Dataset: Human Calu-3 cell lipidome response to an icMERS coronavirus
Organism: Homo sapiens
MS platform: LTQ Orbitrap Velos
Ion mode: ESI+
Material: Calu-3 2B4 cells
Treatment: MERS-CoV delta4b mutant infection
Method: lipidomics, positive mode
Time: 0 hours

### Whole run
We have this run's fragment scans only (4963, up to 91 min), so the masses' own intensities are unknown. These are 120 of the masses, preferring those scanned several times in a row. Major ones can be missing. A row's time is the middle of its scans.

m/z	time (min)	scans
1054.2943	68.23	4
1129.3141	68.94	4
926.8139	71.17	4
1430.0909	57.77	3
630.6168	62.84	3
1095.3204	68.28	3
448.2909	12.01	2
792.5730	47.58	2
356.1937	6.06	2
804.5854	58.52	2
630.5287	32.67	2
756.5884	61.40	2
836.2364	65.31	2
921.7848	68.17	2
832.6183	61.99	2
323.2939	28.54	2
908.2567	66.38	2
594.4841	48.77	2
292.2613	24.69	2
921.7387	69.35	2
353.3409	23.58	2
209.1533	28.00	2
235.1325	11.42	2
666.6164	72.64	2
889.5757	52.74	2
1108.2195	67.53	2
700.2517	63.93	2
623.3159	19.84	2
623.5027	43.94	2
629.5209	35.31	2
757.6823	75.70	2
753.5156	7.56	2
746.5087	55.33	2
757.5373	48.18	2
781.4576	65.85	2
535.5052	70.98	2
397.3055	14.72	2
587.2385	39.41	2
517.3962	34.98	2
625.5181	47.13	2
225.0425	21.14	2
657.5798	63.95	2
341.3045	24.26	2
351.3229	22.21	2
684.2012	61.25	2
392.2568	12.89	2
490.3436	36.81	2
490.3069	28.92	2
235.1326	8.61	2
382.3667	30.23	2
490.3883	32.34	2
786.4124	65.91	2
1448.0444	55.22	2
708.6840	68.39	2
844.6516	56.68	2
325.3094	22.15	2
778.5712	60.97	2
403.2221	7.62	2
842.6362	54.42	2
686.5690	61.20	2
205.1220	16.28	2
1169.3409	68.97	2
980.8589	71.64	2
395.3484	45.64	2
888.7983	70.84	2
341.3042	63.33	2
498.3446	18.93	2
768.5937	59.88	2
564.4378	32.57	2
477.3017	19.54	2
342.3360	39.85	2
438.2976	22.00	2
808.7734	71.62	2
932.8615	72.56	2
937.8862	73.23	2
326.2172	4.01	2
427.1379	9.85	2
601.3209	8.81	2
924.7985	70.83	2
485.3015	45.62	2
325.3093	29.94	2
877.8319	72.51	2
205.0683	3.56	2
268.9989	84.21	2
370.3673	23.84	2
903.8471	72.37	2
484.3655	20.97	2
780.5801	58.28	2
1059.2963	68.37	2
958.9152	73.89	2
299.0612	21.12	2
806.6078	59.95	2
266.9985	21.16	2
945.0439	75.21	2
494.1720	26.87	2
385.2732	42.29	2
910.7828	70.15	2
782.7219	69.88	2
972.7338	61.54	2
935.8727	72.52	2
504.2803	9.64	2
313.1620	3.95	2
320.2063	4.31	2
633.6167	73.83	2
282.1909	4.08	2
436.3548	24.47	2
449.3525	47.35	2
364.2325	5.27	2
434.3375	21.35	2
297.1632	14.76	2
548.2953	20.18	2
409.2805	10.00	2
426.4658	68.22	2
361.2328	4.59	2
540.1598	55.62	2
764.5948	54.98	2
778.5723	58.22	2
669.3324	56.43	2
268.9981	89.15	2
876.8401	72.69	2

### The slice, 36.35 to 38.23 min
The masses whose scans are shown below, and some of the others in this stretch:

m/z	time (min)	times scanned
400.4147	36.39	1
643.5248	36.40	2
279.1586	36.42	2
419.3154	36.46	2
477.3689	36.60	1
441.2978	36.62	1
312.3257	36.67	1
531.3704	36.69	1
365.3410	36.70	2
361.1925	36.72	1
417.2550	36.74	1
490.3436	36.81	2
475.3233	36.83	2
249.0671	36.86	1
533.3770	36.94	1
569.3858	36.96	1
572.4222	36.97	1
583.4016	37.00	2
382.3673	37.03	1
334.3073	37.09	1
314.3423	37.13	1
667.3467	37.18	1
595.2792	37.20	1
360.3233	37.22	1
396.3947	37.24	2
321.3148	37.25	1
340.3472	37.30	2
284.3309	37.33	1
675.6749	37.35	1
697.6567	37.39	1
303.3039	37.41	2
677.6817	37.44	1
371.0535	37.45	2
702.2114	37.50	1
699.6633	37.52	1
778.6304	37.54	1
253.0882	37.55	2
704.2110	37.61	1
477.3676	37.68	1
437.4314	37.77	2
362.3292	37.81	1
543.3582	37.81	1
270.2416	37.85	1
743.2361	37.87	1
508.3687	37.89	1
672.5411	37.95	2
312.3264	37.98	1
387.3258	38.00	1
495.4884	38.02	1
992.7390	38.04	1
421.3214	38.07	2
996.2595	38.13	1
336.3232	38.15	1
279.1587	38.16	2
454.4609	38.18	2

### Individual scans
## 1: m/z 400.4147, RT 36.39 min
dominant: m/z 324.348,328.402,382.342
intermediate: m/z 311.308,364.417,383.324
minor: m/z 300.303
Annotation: Ion formula probably C25H54NO2+. A better scan would help confirm this. Much of the strong signal is not assigned to this ion.

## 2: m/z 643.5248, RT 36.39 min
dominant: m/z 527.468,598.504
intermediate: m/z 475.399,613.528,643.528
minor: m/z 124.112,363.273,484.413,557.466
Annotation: Reads as inorganic or metal-containing ion. A better scan would help confirm this. Estimated probability 0.78.

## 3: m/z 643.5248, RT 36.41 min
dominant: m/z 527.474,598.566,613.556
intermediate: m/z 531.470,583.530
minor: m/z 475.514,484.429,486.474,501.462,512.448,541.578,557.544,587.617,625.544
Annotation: Reads as inorganic or metal-containing ion. A better scan would help confirm this. Estimated probability 0.77.

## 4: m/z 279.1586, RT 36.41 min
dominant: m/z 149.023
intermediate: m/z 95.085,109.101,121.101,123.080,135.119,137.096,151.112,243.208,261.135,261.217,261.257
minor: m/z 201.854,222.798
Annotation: Fragment formulas: 149.023 C8H5O3+, 109.101 C8H13+, 95.085 C7H11+. C16H23O4+; most likely C16H22O4 as [M+H]+. No structure assigned. Estimated probability 0.89. Likely class: Benzene and substituted derivatives.

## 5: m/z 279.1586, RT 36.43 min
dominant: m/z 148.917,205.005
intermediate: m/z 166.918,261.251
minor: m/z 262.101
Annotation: Ion formula probably C16H23O4+. A better scan would help confirm this. Much of the strong signal is not assigned to this ion.

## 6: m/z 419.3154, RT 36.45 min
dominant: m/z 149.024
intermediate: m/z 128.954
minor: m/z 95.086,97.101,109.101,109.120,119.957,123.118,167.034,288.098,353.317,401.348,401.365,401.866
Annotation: C26H43O4+; most likely C26H42O4 as [M+H]+. No structure assigned. Estimated probability 0.86. Likely class: Benzene and substituted derivatives.

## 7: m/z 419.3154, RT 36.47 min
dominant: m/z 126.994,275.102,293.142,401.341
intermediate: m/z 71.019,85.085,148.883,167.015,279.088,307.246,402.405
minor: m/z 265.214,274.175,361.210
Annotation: Ion formula probably C26H43O4+. A better scan would help confirm this. Much of the strong signal is not assigned to this ion.

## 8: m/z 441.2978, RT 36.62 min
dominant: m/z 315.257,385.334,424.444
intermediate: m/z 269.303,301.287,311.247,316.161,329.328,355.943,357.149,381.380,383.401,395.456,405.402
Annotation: Ion formula probably C26H42NaO4+. A better scan would help confirm this. Much of the strong signal is not assigned to this ion.

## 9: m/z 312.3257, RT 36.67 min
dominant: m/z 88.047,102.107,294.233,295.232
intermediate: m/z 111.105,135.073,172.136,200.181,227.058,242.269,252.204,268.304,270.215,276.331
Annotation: Ion formula probably C20H42NO+. A better scan would help confirm this. Much of the strong signal is not assigned to this ion.

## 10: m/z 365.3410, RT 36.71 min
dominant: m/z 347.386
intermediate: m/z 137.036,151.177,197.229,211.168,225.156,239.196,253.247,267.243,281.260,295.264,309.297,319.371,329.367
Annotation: The ion is C24H45O2+. A better scan would help confirm this. Much of the strong signal is not assigned to this ion.

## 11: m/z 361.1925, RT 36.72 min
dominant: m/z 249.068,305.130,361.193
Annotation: Neutral losses: C4H8 to 305.130. Assigned ions: 305.130 C17H22O3P+, 249.068 C13H14O3P+. Ion formula probably C21H30O3P+. Estimated probability 0.63. Likely class: Benzene and substituted derivatives.
Possible structures for C21H29O3P [M+H]+ (probability):
CC(C)(C)c1ccc(OP(C)(=O)Oc2ccc(C(C)(C)C)cc2)cc1 (0.19)
CC(C)(C)c1ccccc1OP(C)(=O)Oc1ccccc1C(C)(C)C (in silico) (0.03)
something else (0.78)

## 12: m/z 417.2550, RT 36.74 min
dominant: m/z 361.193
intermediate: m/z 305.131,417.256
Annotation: Neutral losses: C4H8 to 361.193. C25H38O3P+; most likely C25H37O3P as [M+H]+. No structure assigned. Estimated probability 0.84. Likely class: Benzene and substituted derivatives. A better scan would help confirm this.
Possible structures for C25H37O3P [M+H]+ (probability):
CC(C)(C)c1ccc(OP(C)(=O)Oc2ccc(C(C)(C)C)cc2C(C)(C)C)cc1 (in silico) (0.06)
Cc1ccc(OP(O)Oc2ccc(C(C)(C)C)cc2C(C)(C)C)c(C(C)(C)C)c1 (0.04)
Cc1cc(C(C)(C)C)ccc1OP(O)Oc1ccc(C(C)(C)C)cc1C(C)(C)C (0.03)
something else (0.87)

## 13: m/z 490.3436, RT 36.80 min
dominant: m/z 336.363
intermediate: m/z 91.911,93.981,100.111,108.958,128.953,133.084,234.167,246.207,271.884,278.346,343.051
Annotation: Ion formula probably C29H49NO3P+. This ion alone may not settle the call. Estimated probability 0.54.

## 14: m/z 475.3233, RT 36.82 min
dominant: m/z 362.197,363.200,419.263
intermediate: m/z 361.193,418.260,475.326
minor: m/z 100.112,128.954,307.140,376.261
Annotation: Neutral losses: C4H8 to 419.263. Fragments with one fitting formula: 100.112 C6H14N+.

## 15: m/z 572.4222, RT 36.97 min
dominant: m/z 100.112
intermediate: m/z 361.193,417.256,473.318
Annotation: Fragments with one fitting formula: 100.112 C6H14N+. Ranked ion formulas (unconfirmed): C35H59NO3P+, score 0.10.

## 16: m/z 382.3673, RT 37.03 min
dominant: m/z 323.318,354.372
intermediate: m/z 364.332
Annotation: C24H48NO2+; most likely C24H47NO2 as [M+H]+. No structure assigned. A better scan would help confirm this. Estimated probability 0.82.

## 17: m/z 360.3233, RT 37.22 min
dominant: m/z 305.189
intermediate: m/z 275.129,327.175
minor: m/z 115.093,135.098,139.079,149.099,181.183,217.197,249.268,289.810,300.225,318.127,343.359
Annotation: The ion is C22H43NNaO+. This ion alone may not settle the call. Much of the strong signal is not assigned to this ion.

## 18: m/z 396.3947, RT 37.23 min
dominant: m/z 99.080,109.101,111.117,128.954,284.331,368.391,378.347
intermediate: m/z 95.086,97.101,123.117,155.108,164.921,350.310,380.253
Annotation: Fragments with one fitting formula: 123.117 C9H15+, 111.117 C8H15+, 109.101 C8H13+, 97.101 C7H13+, 95.086 C7H11+.

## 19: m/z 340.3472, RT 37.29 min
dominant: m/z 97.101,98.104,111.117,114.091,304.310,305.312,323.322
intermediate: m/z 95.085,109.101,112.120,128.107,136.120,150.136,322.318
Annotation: Neutral losses: NH3 to 323.322, H2O + NH3 to 305.312. Fragments with one fitting formula: 114.091 C6H12NO+, 111.117 C8H15+, 109.101 C8H13+, 97.101 C7H13+, 95.085 C7H11+.

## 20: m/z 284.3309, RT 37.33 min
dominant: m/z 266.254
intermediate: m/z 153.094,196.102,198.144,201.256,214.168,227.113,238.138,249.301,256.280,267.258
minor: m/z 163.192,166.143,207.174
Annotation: Ion formula probably C19H42N+. Much of the strong signal is not assigned to this ion.

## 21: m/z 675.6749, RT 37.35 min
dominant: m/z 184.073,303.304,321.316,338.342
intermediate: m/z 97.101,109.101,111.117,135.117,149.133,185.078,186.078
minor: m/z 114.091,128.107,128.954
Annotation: The ion at 338.342 would be the monomer if this is a proton-bound dimer. Fragments with one fitting formula: 149.133 C11H17+, 135.117 C10H15+, 111.117 C8H15+, 109.101 C8H13+, 97.101 C7H13+.

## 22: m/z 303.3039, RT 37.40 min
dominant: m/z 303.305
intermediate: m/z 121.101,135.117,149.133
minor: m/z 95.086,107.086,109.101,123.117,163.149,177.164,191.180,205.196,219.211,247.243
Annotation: The ion is C22H39+. Estimated probability 1.00.

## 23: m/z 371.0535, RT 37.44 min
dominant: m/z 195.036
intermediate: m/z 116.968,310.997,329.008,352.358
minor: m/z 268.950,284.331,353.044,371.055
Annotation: Reads as metal adduct ion. Estimated probability 0.78.

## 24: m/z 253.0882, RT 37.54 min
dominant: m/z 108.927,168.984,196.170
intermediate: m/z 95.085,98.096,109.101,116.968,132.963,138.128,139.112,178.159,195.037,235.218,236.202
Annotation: Fragments with one fitting formula: 139.112 C9H15O+, 109.101 C8H13+, 95.085 C7H11+.

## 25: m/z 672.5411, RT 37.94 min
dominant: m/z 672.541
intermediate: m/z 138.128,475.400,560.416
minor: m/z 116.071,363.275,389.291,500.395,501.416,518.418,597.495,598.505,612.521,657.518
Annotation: Neutral losses: C2H4O2 to 612.521. Fragments with one fitting formula: 138.128 C9H16N+, 116.071 C5H10NO2+. Ranked ion formulas (unconfirmed): C38H74NO8+, score 0.43.

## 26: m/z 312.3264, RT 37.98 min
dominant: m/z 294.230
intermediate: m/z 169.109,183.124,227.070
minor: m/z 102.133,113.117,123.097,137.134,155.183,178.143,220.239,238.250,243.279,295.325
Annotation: Ion formula probably C20H42NO+. A better scan would help confirm this. Much of the strong signal is not assigned to this ion.

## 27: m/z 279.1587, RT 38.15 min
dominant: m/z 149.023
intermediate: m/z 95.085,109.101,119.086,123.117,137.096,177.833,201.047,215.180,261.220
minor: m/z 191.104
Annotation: C16H23O4+; most likely C16H22O4 as [M+H]+. No structure assigned. Estimated probability 0.92. Likely class: Benzene and substituted derivatives.

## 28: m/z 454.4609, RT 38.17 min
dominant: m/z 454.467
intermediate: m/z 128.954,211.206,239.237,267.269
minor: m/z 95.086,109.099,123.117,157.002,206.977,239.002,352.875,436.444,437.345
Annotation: Fragments with one fitting formula: 123.117 C9H15+, 95.086 C7H11+.

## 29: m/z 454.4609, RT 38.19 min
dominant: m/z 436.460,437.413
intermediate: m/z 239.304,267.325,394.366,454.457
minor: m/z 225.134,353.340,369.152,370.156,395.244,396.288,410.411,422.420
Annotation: Ion formula probably C29H60NO2+. A better scan would help confirm this. Much of the strong signal is not assigned to this ion.

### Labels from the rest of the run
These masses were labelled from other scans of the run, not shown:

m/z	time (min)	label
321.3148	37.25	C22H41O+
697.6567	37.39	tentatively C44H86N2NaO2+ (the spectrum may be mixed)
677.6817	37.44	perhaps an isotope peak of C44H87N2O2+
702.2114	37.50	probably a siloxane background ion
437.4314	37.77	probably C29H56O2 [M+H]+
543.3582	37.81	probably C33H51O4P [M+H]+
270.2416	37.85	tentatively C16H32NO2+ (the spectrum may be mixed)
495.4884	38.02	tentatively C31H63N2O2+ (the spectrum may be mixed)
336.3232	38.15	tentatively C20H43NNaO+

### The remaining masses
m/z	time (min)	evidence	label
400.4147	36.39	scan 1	tentatively C25H54NO2+ (the spectrum may be mixed)
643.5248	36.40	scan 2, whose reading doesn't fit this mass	unknown
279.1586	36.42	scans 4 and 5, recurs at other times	probably C16H22O4 [M+H]+ (perhaps background, or a peak's tail)
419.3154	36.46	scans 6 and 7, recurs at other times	probably C26H42O4 [M+H]+ (perhaps background, or a peak's tail)
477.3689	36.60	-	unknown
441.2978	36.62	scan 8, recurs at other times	tentatively C26H42NaO4+ (the spectrum may be mixed) (perhaps background, or a peak's tail)
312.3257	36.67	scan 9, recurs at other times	tentatively C20H42NO+ (the spectrum may be mixed) (perhaps background, or a peak's tail)
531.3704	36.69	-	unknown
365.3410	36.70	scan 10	probably C24H45O2+ (the spectrum may be mixed)
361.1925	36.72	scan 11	tentatively C21H30O3P+
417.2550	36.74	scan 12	probably C25H37O3P [M+H]+
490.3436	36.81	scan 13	tentatively C29H49NO3P+
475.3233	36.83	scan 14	unknown
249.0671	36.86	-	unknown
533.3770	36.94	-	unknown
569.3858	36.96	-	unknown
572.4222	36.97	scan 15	unknown
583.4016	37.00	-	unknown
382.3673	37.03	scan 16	probably C24H47NO2 [M+H]+
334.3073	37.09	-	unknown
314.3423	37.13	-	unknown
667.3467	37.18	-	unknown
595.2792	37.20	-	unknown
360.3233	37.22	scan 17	probably C22H43NNaO+ (the spectrum may be mixed)
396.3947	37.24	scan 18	unknown
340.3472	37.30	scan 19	unknown
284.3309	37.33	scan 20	tentatively C19H42N+ (the spectrum may be mixed)
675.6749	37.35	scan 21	unknown
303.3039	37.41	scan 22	C22H39+
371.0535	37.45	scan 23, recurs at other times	probably a metal adduct ion (perhaps background, or a peak's tail)
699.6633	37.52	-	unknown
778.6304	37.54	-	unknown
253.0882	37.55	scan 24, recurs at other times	unknown (perhaps background, or a peak's tail)
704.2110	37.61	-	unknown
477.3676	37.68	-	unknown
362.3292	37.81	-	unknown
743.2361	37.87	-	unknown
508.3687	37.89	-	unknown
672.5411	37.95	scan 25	unknown
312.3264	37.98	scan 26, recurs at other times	tentatively C20H42NO+ (the spectrum may be mixed) (perhaps background, or a peak's tail)
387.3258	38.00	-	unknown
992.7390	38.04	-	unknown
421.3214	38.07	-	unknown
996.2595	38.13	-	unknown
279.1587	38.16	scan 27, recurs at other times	probably C16H22O4 [M+H]+ (perhaps background, or a peak's tail)
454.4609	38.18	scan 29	tentatively C29H60NO2+ (the spectrum may be mixed)